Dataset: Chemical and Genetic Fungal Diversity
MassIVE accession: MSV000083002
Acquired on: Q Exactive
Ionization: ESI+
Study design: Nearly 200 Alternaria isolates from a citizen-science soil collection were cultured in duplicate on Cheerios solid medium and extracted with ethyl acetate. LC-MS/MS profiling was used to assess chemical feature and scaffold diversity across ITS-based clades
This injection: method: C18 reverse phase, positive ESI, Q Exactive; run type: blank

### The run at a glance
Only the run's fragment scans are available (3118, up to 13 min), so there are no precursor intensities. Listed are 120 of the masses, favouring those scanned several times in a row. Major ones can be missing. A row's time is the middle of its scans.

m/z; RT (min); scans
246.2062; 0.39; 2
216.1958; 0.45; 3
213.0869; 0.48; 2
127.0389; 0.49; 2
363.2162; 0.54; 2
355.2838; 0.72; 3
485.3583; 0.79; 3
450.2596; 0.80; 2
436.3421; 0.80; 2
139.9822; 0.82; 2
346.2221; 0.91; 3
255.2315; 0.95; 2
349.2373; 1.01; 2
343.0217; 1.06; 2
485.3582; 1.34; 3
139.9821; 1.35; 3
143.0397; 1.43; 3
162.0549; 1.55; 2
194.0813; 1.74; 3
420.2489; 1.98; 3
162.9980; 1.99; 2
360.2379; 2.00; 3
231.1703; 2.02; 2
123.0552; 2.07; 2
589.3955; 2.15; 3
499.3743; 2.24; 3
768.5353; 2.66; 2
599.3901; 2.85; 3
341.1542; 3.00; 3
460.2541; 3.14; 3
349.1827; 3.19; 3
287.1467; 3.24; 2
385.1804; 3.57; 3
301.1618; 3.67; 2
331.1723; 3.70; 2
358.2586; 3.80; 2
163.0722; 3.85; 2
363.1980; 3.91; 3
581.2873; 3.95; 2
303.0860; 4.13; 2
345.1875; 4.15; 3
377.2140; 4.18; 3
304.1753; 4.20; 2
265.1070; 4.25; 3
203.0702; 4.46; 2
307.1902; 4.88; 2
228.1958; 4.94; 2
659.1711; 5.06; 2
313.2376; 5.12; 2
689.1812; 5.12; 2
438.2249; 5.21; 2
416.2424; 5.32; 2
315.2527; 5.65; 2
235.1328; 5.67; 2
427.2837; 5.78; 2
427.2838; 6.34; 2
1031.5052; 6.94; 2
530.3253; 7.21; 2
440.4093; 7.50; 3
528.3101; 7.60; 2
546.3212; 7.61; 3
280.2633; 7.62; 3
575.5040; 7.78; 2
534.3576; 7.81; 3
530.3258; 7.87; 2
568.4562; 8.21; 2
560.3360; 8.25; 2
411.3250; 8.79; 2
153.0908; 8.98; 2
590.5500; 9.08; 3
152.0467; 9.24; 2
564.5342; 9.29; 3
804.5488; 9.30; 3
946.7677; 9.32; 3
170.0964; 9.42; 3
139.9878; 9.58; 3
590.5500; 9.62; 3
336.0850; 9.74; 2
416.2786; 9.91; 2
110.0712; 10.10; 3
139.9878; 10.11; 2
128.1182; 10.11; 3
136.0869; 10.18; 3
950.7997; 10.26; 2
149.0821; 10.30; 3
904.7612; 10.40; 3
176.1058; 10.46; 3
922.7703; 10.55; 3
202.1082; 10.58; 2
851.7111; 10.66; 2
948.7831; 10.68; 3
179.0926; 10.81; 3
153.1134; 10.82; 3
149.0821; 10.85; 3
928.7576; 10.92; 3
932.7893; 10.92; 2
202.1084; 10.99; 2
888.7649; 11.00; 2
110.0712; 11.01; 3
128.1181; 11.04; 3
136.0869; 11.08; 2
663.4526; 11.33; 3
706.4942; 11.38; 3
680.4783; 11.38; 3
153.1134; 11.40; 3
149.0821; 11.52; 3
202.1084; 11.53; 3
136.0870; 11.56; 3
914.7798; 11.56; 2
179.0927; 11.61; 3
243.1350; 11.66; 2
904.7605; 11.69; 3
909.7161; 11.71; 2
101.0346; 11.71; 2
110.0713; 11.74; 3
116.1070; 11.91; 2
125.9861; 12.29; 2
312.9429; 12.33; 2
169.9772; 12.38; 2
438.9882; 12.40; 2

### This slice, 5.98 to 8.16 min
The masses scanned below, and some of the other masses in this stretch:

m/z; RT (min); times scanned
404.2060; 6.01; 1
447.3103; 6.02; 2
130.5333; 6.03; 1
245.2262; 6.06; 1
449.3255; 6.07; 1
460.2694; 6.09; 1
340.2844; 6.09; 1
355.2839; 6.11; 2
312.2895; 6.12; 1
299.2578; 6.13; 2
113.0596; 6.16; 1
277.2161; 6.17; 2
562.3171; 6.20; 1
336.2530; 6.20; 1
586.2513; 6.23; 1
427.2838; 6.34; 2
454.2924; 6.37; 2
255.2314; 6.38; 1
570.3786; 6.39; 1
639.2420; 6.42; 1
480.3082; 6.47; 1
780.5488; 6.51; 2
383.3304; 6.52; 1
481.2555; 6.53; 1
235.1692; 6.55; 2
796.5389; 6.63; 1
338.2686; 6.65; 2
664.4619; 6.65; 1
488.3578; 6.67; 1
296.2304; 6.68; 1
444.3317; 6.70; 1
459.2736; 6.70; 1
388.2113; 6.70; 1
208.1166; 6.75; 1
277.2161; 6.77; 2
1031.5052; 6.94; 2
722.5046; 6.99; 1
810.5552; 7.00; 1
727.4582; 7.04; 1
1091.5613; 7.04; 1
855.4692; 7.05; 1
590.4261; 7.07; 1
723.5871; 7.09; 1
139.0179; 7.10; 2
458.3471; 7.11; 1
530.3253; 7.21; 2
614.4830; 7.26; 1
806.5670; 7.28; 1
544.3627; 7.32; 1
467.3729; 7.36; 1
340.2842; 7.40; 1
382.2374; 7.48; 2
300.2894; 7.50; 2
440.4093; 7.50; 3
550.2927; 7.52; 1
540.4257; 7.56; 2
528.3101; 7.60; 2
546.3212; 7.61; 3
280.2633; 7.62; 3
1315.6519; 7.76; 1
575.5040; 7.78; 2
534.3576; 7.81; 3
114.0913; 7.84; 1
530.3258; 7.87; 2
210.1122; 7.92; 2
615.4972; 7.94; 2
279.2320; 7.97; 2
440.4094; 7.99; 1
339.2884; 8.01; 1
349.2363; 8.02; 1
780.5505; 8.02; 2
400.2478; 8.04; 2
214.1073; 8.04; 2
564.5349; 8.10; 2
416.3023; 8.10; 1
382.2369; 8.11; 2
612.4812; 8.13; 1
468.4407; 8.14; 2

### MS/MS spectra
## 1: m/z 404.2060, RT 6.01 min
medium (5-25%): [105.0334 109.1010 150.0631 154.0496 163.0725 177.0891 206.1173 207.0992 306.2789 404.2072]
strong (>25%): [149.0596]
Likely formula C22H26O6 ([M+NH4]+, ion C22H30NO6+).
Fragment ions: 105.0334 = C7H5O+ | 109.1010 = C8H13+ | 149.0596 = C9H9O2+ | 154.0496 = C7H8NO3+ | 206.1173 = C12H16NO2+ loss of C10H14O4 | 404.2072 = C22H30NO6+ (precursor)

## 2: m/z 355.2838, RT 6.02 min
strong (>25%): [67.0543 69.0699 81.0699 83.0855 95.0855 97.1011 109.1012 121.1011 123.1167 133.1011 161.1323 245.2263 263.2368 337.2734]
Likely formula C21H38O4 ([M+H]+, ion C21H39O4+).
Fragment ions: 67.0543 = C5H7+ | 69.0699 = C5H9+ | 81.0699 = C6H9+ | 83.0855 = C6H11+ | 95.0855 = C7H11+ | 97.1011 = C7H13+ | 109.1012 = C8H13+ | 121.1011 = C9H13+ | 123.1167 = C9H15+ | 133.1011 = C10H13+ | 161.1323 = C12H17+ | 245.2263 = C18H29+ | 263.2368 = C18H31O+ loss of C3H8O3 | 337.2734 = C21H37O3+ loss of H2O

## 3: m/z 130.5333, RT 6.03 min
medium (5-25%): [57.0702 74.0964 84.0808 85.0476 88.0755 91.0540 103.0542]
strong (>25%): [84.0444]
No formula scored well. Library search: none.

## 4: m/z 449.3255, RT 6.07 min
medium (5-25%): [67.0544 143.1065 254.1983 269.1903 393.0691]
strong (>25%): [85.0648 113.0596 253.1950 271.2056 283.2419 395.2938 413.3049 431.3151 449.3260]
Best ion formula, uncertain: C27H45O5+.
Fragment ions: 67.0544 = C5H7+ | 85.0648 = C5H9O+ | 113.0596 = C6H9O2+ | 143.1065 = C8H15O2+ | 271.2056 = C19H27O+ loss of C8H18O4 | 283.2419 = C21H31+ loss of C6H14O5 | 395.2938 = C27H39O2+ loss of 3 H2O | 413.3049 = C27H41O3+ loss of 2 H2O | 431.3151 = C27H43O4+ loss of H2O | 449.3260 = C27H45O5+ (precursor)

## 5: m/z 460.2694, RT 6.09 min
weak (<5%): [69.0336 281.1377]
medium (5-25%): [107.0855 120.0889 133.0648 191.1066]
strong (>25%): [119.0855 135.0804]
Likely formula C26H34O6 ([M+NH4]+, ion C26H38NO6+). This scan alone may not settle the call.
Fragment ions: 69.0336 = C4H5O+ | 107.0855 = C8H11+ | 119.0855 = C9H11+ | 133.0648 = C9H9O+ | 135.0804 = C9H11O+ | 191.1066 = C12H15O2+ | 281.1377 = C15H21O5+ loss of C11H17NO

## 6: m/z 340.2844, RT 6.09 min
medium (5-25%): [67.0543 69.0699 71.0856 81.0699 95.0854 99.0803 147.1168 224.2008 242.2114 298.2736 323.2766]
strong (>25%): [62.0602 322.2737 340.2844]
Likely formula C20H37NO3 ([M+H]+, ion C20H38NO3+). Class: Organonitrogen compounds.
Fragment ions: 62.0602 = C2H8NO+ | 67.0543 = C5H7+ | 69.0699 = C5H9+ | 71.0856 = C5H11+ | 81.0699 = C6H9+ | 95.0854 = C7H11+ | 99.0803 = C6H11O+ | 147.1168 = C11H15+ | 224.2008 = C14H26NO+ loss of C6H12O2 | 242.2114 = C14H28NO2+ loss of C6H10O | 298.2736 = C18H36NO2+ loss of C2H2O | 322.2737 = C20H36NO2+ loss of H2O | 340.2844 = C20H38NO3+ (precursor)

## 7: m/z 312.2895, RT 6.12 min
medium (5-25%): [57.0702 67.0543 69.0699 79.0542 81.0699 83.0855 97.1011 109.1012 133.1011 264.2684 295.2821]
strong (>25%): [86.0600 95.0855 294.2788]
Tentatively the lipid SPB 19:2;O2 (C19H37NO2, [M+H]+).
Fragment ions: 57.0702 = C4H9+ | 67.0543 = C5H7+ | 69.0699 = C5H9+ | 79.0542 = C6H7+ | 81.0699 = C6H9+ | 83.0855 = C6H11+ | 86.0600 = C4H8NO+ | 95.0855 = C7H11+ | 97.1011 = C7H13+ | 109.1012 = C8H13+ | 133.1011 = C10H13+ | 264.2684 = C18H34N+ loss of CH4O2 | 294.2788 = C19H36NO+ loss of H2O

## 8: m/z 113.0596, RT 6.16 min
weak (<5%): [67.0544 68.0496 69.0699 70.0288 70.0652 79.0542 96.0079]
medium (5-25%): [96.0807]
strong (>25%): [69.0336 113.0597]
Tentatively (Hydroxyethyl)methacrylate, C=C(C)C(=O)OCCO (C6H10O3, [M+H-H2O]+).
Fragment ions: 67.0544 = C5H7+ loss of CH2O2 | 69.0336 = C4H5O+ loss of C2H4O | 69.0699 = C5H9+ loss of CO2 | 113.0597 = C6H9O2+ (precursor)
Possible structures for C6H10O3 [M+H-H2O]+ (probability): (Hydroxyethyl)methacrylate, C=C(C)C(=O)OCCO (0.67) | not listed (0.33)

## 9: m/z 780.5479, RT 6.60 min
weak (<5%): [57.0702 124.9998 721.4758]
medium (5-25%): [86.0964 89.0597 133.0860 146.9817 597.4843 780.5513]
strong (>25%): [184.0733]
Best ion formula, uncertain: C42H80NNaO8P+. Class: Glycerophospholipids. This scan alone may not settle the call.
Fragment ions: 57.0702 = C4H9+ | 86.0964 = C5H12N+ | 146.9817 = C2H5NaO4P+ | 721.4758 = C39H71NaO8P+ loss of C3H9N | 780.5513 = C42H80NNaO8P+ (precursor)

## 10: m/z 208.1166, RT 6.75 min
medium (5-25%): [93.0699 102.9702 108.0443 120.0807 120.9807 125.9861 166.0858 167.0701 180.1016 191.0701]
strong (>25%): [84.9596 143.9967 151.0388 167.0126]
Small ions: 120.0807 C8H10N+, 93.0699 C7H9+. Possible markers: 120.0807 (phenylalanine immonium). No formula scored well. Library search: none.

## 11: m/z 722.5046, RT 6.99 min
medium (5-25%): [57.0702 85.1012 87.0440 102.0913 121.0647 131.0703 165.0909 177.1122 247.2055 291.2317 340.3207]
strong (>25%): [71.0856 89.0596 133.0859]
[M+NH4]+ of C37H68O12; a weak lead is CCCCCCCCCc1ccc(OCCOCCOCCOCCOCCOCCOCCOCCOCCOCCOCCO)cc1 or something close to it. Class: Phenol ethers.
Fragment ions: 57.0702 = C4H9+ | 71.0856 = C5H11+ | 85.1012 = C6H13+ | 87.0440 = C4H7O2+ | 89.0596 = C4H9O2+ | 121.0647 = C8H9O+ | 131.0703 = C6H11O3+ | 133.0859 = C6H13O3+ | 165.0909 = C10H13O2+ | 177.1122 = C8H17O4+ | 247.2055 = C17H27O+ | 291.2317 = C19H31O2+ | 340.3207 = C21H42NO2+
Possible structures for C37H68O12 [M+NH4]+ (probability): CCCCCCCCCc1ccc(OCCOCCOCCOCCOCCOCCOCCOCCOCCOCCOCCO)cc1 (0.37) | CCCCCCC(C)(C)c1ccc(OCCOCCOCCOCCOCCOCCOCCOCCOCCOCCOCCO)cc1 (0.11) | CCC(C)CCC(CC)c1ccc(OCCOCCOCCOCCOCCOCCOCCOCCOCCOCCOCCO)cc1 (0.06) | not listed (0.46)

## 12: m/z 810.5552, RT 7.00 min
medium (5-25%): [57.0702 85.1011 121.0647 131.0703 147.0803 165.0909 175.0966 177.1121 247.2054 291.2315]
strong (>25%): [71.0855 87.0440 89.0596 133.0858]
[M+NH4]+ of C41H76O14; a weak lead is CCCCCCCCCc1ccc(OCCOCCOCCOCCOCCOCCOCCOCCOCCOCCOCCOCCOCCO)cc1 or something close to it.
Fragment ions: 57.0702 = C4H9+ | 71.0855 = C5H11+ | 85.1011 = C6H13+ | 87.0440 = C4H7O2+ | 89.0596 = C4H9O2+ | 121.0647 = C8H9O+ | 131.0703 = C6H11O3+ | 133.0858 = C6H13O3+ | 147.0803 = C10H11O+ | 165.0909 = C10H13O2+ | 175.0966 = C8H15O4+ | 177.1121 = C8H17O4+ | 247.2054 = C17H27O+ | 291.2315 = C19H31O2+
Possible structures for C41H76O14 [M+NH4]+ (probability): CCCCCCCCCc1ccc(OCCOCCOCCOCCOCCOCCOCCOCCOCCOCCOCCOCCOCCO)cc1 (0.23) | CCCCCCC(C)(C)c1ccc(OCCOCCOCCOCCOCCOCCOCCOCCOCCOCCOCCOCCOCCO)cc1 (0.05) | CCC(C)CCC(CC)c1ccc(OCCOCCOCCOCCOCCOCCOCCOCCOCCOCCOCCOCCOCCO)cc1 (0.05) | CCCCCC(C)(CC)c1ccc(OCCOCCOCCOCCOCCOCCOCCOCCOCCOCCOCCOCCOCCO)cc1 (0.03) | not listed (0.64)

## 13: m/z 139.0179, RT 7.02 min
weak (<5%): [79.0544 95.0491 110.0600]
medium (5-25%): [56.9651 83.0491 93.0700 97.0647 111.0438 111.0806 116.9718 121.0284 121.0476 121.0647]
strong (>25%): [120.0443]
No formula scored well. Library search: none.

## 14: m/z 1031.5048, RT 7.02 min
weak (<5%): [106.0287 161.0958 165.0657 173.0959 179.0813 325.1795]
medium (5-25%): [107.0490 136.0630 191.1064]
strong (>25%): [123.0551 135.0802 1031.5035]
Small ions: 135.0802 C9H11O+, 123.0551 C6H7N2O+, 107.0490 C7H7O+. No formula scored well. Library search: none.

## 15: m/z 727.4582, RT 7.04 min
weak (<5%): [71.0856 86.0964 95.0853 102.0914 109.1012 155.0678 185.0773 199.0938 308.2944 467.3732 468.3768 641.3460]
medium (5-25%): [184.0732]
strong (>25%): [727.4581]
Appears at about the same time as scan 11, and together they fit one molecule, C37H68O12, as [M+NH4]+ there and [M+Na]+ here. Going by this scan only: Small ions: 109.1012 C8H13+, 102.0914 C5H12NO+, 95.0853 C7H11+, 86.0964 C5H12N+, 71.0856 C5H11+. No formula scored well. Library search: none.

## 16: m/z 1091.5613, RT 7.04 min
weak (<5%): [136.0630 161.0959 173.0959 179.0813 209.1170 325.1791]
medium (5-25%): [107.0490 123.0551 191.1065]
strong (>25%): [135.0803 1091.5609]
Small ions: 135.0803 C9H11O+, 123.0551 C6H7N2O+, 107.0490 C7H7O+. No formula scored well. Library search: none.

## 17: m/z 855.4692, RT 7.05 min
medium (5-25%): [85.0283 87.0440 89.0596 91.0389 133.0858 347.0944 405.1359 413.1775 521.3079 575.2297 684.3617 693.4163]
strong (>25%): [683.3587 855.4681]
Best ion formula, uncertain: C42H72NaO16+. This scan alone may not settle the call.
Fragment ions: 85.0283 = C4H5O2+ | 87.0440 = C4H7O2+ | 89.0596 = C4H9O2+ | 91.0389 = C3H7O3+ | 133.0858 = C6H13O3+ | 347.0944 = C12H20NaO10+ | 405.1359 = C15H26NaO11+ | 413.1775 = C18H30NaO9+ | 521.3079 = C27H46NaO8+ | 575.2297 = C24H40NaO14+ | 683.3587 = C33H56NaO13+ loss of C9H16O3 | 693.4163 = C36H62NaO11+ loss of C6H10O5 | 855.4681 = C42H72NaO16+ (precursor)

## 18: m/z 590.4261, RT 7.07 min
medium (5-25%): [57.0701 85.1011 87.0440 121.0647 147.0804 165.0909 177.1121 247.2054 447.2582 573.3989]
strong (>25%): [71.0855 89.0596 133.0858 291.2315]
[M+NH4]+ of C31H56O9; a weak lead is CCCCCCCCCc1ccc(OCCOCCOCCOCCOCCOCCOCCOCCO)cc1 or something close to it. Class: Phenol ethers.
Fragment ions: 57.0701 = C4H9+ | 71.0855 = C5H11+ | 85.1011 = C6H13+ | 87.0440 = C4H7O2+ | 121.0647 = C8H9O+ | 147.0804 = C10H11O+ | 165.0909 = C10H13O2+ | 247.2054 = C17H27O+ | 291.2315 = C19H31O2+ | 447.2582 = C22H39O9+ loss of C9H21N | 573.3989 = C31H57O9+ loss of NH3
Possible structures for C31H56O9 [M+NH4]+ (probability): CCCCCCCCCc1ccc(OCCOCCOCCOCCOCCOCCOCCOCCO)cc1 (0.30) | CCCCCCC(C)(C)c1ccc(OCCOCCOCCOCCOCCOCCOCCOCCO)cc1 (0.20) | not listed (0.50)

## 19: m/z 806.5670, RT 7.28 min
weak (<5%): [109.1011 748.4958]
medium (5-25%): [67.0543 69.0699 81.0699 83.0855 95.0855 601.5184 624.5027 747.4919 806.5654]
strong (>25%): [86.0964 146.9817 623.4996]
Likely formula C44H82NO8P ([M+Na]+, ion C44H82NNaO8P+). Class: Glycerophospholipids.
Fragment ions: 67.0543 = C5H7+ | 69.0699 = C5H9+ | 81.0699 = C6H9+ | 83.0855 = C6H11+ | 86.0964 = C5H12N+ | 95.0855 = C7H11+ | 109.1011 = C8H13+ | 146.9817 = C2H5NaO4P+ | 747.4919 = C41H73NaO8P+ loss of C3H9N | 806.5654 = C44H82NNaO8P+ (precursor)

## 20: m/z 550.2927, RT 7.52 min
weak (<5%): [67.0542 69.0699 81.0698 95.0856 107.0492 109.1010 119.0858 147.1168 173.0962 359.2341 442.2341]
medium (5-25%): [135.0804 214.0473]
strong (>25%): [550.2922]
Best ion formula, uncertain: C34H41NNaO4+. Another ion of the same compound would help confirm this.
Fragment ions: 67.0542 = C5H7+ | 69.0699 = C5H9+ | 81.0698 = C6H9+ | 95.0856 = C7H11+ | 107.0492 = C7H7O+ | 109.1010 = C8H13+ | 119.0858 = C9H11+ | 135.0804 = C9H11O+ | 147.1168 = C11H15+ | 173.0962 = C12H13O+ | 214.0473 = C10H9NNaO3+ | 359.2341 = C24H32NaO+ loss of C10H9NO3 | 442.2341 = C27H33NNaO3+ loss of C7H8O | 550.2922 = C34H41NNaO4+ (precursor)

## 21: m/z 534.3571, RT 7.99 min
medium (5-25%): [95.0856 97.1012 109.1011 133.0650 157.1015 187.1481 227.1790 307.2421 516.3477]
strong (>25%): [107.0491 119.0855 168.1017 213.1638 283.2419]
Level 4: C34H48NO4+.
Fragment ions: 95.0856 = C7H11+ | 97.1012 = C7H13+ | 107.0491 = C7H7O+ | 109.1011 = C8H13+ | 119.0855 = C9H11+ | 133.0650 = C9H9O+ | 157.1015 = C12H13+ | 168.1017 = C9H14NO2+ | 187.1481 = C14H19+ | 213.1638 = C16H21+ | 227.1790 = C17H23+ | 283.2419 = C21H31+ | 307.2421 = C23H31+ | 516.3477 = C34H46NO3+ loss of H2O

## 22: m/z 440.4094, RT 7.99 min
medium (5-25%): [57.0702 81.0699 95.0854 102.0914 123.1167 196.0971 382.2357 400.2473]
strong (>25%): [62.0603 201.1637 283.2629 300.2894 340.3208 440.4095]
Likely formula C27H53NO3 ([M+H]+, ion C27H54NO3+).
Fragment ions: 57.0702 = C4H9+ | 62.0603 = C2H8NO+ | 81.0699 = C6H9+ | 95.0854 = C7H11+ | 102.0914 = C5H12NO+ | 123.1167 = C9H15+ | 201.1637 = C15H21+ | 283.2629 = C18H35O2+ loss of C9H19NO | 300.2894 = C18H38NO2+ loss of C9H16O | 340.3208 = C21H42NO2+ loss of C6H12O | 440.4095 = C27H54NO3+ (precursor)
Possible structures for C27H53NO3 [M+H]+ (probability): CCCCCCCCCCCCCCCC(=O)OCCN1C(C)(C)CC(O)CC1(C)C (in silico) (0.11) | not listed (0.89)

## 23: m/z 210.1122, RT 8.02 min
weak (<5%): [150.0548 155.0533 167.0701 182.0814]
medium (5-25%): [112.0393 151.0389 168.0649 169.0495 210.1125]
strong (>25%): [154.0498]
The ion is C11H16NO3+.
Fragment ions: 112.0393 = C5H6NO2+ loss of C6H10O | 150.0548 = C8H8NO2+ loss of C3H8O | 151.0389 = C8H7O3+ loss of C3H9N | 154.0498 = C7H8NO3+ loss of C4H8 | 167.0701 = C9H11O3+ loss of C2H5N | 168.0649 = C8H10NO3+ loss of C3H6 | 182.0814 = C9H12NO3+ loss of C2H4 | 210.1125 = C11H16NO3+ (precursor)

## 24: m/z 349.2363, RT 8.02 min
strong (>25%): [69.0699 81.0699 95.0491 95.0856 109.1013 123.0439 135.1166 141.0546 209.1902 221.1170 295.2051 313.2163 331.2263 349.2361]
The ion is C21H33O4+. Class: Prenol lipids.
Fragment ions: 69.0699 = C5H9+ | 81.0699 = C6H9+ | 95.0491 = C6H7O+ | 95.0856 = C7H11+ | 109.1013 = C8H13+ | 123.0439 = C7H7O2+ | 135.1166 = C10H15+ | 141.0546 = C7H9O3+ | 209.1902 = C14H25O+ loss of C7H8O3 | 221.1170 = C13H17O3+ loss of C8H16O | 295.2051 = C21H27O+ loss of 3 H2O | 313.2163 = C21H29O2+ loss of 2 H2O | 331.2263 = C21H31O3+ loss of H2O | 349.2361 = C21H33O4+ (precursor)

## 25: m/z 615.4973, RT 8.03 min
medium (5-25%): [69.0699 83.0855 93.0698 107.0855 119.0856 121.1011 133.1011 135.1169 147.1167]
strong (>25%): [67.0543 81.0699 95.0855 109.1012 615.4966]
The ion is C39H67O5+. Class: Glycerolipids.
Fragment ions: 67.0543 = C5H7+ | 69.0699 = C5H9+ | 81.0699 = C6H9+ | 83.0855 = C6H11+ | 93.0698 = C7H9+ | 95.0855 = C7H11+ | 107.0855 = C8H11+ | 109.1012 = C8H13+ | 119.0856 = C9H11+ | 121.1011 = C9H13+ | 133.1011 = C10H13+ | 135.1169 = C10H15+ | 147.1167 = C11H15+ | 615.4966 = C39H67O5+ (precursor)

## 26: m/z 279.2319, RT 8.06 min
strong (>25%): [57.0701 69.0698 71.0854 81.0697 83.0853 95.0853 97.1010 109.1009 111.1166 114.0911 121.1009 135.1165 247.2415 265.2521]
The ion is C18H31O2+.
Fragment ions: 57.0701 = C4H9+ | 69.0698 = C5H9+ | 71.0854 = C5H11+ | 81.0697 = C6H9+ loss of C12H22O2 | 83.0853 = C6H11+ loss of C12H20O2 | 95.0853 = C7H11+ loss of C11H20O2 | 97.1010 = C7H13+ loss of C11H18O2 | 109.1009 = C8H13+ loss of C10H18O2 | 111.1166 = C8H15+ loss of C10H16O2 | 121.1009 = C9H13+ loss of C9H18O2 | 135.1165 = C10H15+ loss of C8H16O2

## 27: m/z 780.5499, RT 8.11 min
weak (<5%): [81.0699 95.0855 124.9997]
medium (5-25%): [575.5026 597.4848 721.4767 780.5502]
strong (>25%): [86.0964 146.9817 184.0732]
The ion is C42H80NNaO8P+. Class: Glycerophospholipids.
Fragment ions: 81.0699 = C6H9+ | 86.0964 = C5H12N+ | 95.0855 = C7H11+ | 146.9817 = C2H5NaO4P+ | 721.4767 = C39H71NaO8P+ loss of C3H9N | 780.5502 = C42H80NNaO8P+ (precursor)

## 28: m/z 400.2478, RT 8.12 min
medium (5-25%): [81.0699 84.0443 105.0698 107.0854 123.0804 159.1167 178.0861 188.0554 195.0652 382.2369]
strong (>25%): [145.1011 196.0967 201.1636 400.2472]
Formula C24H33NO4, ion [M+H]+. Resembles Altersetin (CC(O)C1N=C(O)C(=C(O)C2(C)C(C=CC=CC)C=CC3CC(C)CCC32)C1=O) but not peak for peak; possibly an isomer. Alternative with the same formula: CC=CC=CC1C=CC2CC(C)CCC2C1(C)C(=O)c1c(O)[nH]c(C(C)O)c1O. Class: Organoheterocyclic compounds > Pyrrolines.
Fragment ions: 81.0699 = C6H9+ | 84.0443 = C4H6NO+ | 105.0698 = C8H9+ | 107.0854 = C8H11+ | 145.1011 = C11H13+ | 159.1167 = C12H15+ | 178.0861 = C10H12NO2+ | 196.0967 = C10H14NO3+ | 201.1636 = C15H21+ loss of C9H13NO4 | 382.2369 = C24H32NO3+ loss of H2O | 400.2472 = C24H34NO4+ (precursor)

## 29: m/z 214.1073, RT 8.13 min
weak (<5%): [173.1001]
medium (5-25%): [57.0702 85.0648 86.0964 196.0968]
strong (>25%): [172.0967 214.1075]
The ion is C10H16NO4+.
Fragment ions: 57.0702 = C4H9+ loss of C6H7NO4 | 85.0648 = C5H9O+ loss of C5H7NO3 | 86.0964 = C5H12N+ loss of C5H4O4 | 172.0967 = C8H14NO3+ loss of C2H2O | 196.0968 = C10H14NO3+ loss of H2O | 214.1075 = C10H16NO4+ (precursor)

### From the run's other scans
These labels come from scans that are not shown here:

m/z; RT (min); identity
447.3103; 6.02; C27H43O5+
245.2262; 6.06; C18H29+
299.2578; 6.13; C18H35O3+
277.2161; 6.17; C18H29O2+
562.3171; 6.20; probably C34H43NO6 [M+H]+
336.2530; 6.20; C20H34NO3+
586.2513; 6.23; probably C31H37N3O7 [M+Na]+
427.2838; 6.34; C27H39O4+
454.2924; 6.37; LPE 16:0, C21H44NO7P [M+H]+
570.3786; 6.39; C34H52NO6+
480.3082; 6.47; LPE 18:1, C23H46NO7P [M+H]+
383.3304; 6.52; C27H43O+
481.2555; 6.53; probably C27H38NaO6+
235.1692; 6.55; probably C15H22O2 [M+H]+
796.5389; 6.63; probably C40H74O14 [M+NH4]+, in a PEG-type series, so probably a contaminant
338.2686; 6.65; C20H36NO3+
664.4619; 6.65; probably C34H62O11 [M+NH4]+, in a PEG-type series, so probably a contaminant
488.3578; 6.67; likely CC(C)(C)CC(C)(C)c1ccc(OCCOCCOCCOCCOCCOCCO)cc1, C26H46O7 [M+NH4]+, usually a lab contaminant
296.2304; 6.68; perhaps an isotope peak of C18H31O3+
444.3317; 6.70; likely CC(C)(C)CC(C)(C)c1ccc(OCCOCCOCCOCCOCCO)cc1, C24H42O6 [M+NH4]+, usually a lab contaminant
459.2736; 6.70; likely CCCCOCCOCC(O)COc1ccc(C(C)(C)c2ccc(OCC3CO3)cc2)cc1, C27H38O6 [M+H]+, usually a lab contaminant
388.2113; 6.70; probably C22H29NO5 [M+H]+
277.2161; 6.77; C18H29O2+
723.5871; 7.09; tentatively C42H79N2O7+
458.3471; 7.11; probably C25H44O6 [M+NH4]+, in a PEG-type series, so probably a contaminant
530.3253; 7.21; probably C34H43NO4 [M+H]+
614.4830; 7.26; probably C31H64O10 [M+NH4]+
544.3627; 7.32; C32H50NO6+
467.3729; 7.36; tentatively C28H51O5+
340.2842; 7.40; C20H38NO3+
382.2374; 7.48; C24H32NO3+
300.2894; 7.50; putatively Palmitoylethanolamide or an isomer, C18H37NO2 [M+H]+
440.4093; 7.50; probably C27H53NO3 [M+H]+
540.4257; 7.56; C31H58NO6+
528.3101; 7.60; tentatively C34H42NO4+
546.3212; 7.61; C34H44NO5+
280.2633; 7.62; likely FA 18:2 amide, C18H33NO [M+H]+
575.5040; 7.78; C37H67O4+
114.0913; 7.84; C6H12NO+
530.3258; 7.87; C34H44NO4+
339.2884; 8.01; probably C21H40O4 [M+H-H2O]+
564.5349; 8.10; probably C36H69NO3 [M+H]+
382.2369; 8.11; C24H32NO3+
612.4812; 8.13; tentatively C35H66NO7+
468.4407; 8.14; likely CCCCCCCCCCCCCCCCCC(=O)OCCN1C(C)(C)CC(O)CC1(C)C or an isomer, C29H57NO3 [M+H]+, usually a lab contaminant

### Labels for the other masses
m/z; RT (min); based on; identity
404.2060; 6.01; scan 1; probably C22H26O6 [M+NH4]+
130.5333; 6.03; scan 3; unknown
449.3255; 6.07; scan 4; tentatively C27H45O5+
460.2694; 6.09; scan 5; probably C26H34O6 [M+NH4]+
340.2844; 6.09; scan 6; probably C20H37NO3 [M+H]+
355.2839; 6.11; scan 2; probably C21H38O4 [M+H]+
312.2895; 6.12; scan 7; tentatively SPB 19:2;O2, C19H37NO2 [M+H]+
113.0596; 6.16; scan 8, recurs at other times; tentatively (Hydroxyethyl)methacrylate, C6H10O3 [M+H-H2O]+, usually a lab contaminant (perhaps background, or a peak's tail)
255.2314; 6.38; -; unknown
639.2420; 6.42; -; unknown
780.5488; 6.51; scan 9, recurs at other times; tentatively C42H80NNaO8P+ (perhaps background, or a peak's tail)
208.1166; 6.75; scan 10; unknown
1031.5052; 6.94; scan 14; unknown
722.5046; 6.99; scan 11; tentatively CCCCCCCCCc1ccc(OCCOCCOCCOCCOCCOCCOCCOCCOCCOCCOCCO)cc1 or an isomer, C37H68O12 [M+NH4]+, usually a lab contaminant
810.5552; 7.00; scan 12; tentatively CCCCCCCCCc1ccc(OCCOCCOCCOCCOCCOCCOCCOCCOCCOCCOCCOCCOCCO)cc1 or an isomer, C41H76O14 [M+NH4]+, usually a lab contaminant
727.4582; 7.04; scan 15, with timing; probably [M+Na]+ of the molecule that gives 722.5046 (C37H68O12), usually a lab contaminant
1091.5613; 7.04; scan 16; unknown
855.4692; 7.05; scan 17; tentatively C42H72NaO16+
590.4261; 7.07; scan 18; tentatively CCCCCCCCCc1ccc(OCCOCCOCCOCCOCCOCCOCCOCCO)cc1 or an isomer, C31H56O9 [M+NH4]+, usually a lab contaminant
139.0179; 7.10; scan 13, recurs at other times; unknown (perhaps background, or a peak's tail)
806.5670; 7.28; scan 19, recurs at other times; probably C44H82NO8P [M+Na]+ (perhaps background, or a peak's tail)
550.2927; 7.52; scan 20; tentatively C34H41NNaO4+
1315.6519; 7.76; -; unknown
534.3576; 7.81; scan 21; C34H48NO4+
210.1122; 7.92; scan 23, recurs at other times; C11H16NO3+ (perhaps background, or a peak's tail)
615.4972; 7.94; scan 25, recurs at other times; C39H67O5+ (perhaps background, or a peak's tail)
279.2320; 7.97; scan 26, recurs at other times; C18H31O2+ (perhaps background, or a peak's tail)
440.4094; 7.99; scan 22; probably C27H53NO3 [M+H]+
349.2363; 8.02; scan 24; C21H33O4+
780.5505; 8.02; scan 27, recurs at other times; C42H80NNaO8P+ (perhaps background, or a peak's tail)
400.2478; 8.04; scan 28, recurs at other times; tentatively Altersetin or an isomer, C24H33NO4 [M+H]+ (perhaps background, or a peak's tail)
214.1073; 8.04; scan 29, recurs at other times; C10H16NO4+ (perhaps background, or a peak's tail)
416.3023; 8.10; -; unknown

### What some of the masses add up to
- At 6.99 min, 2 masses probably come from one molecule, tentatively CCCCCCCCCc1ccc(OCCOCCOCCOCCOCCOCCOCCOCCOCCOCCOCCO)cc1 or an isomer (C37H68O12), usually a lab contaminant: 722.5046 [M+NH4]+ and 727.4582 [M+Na]+.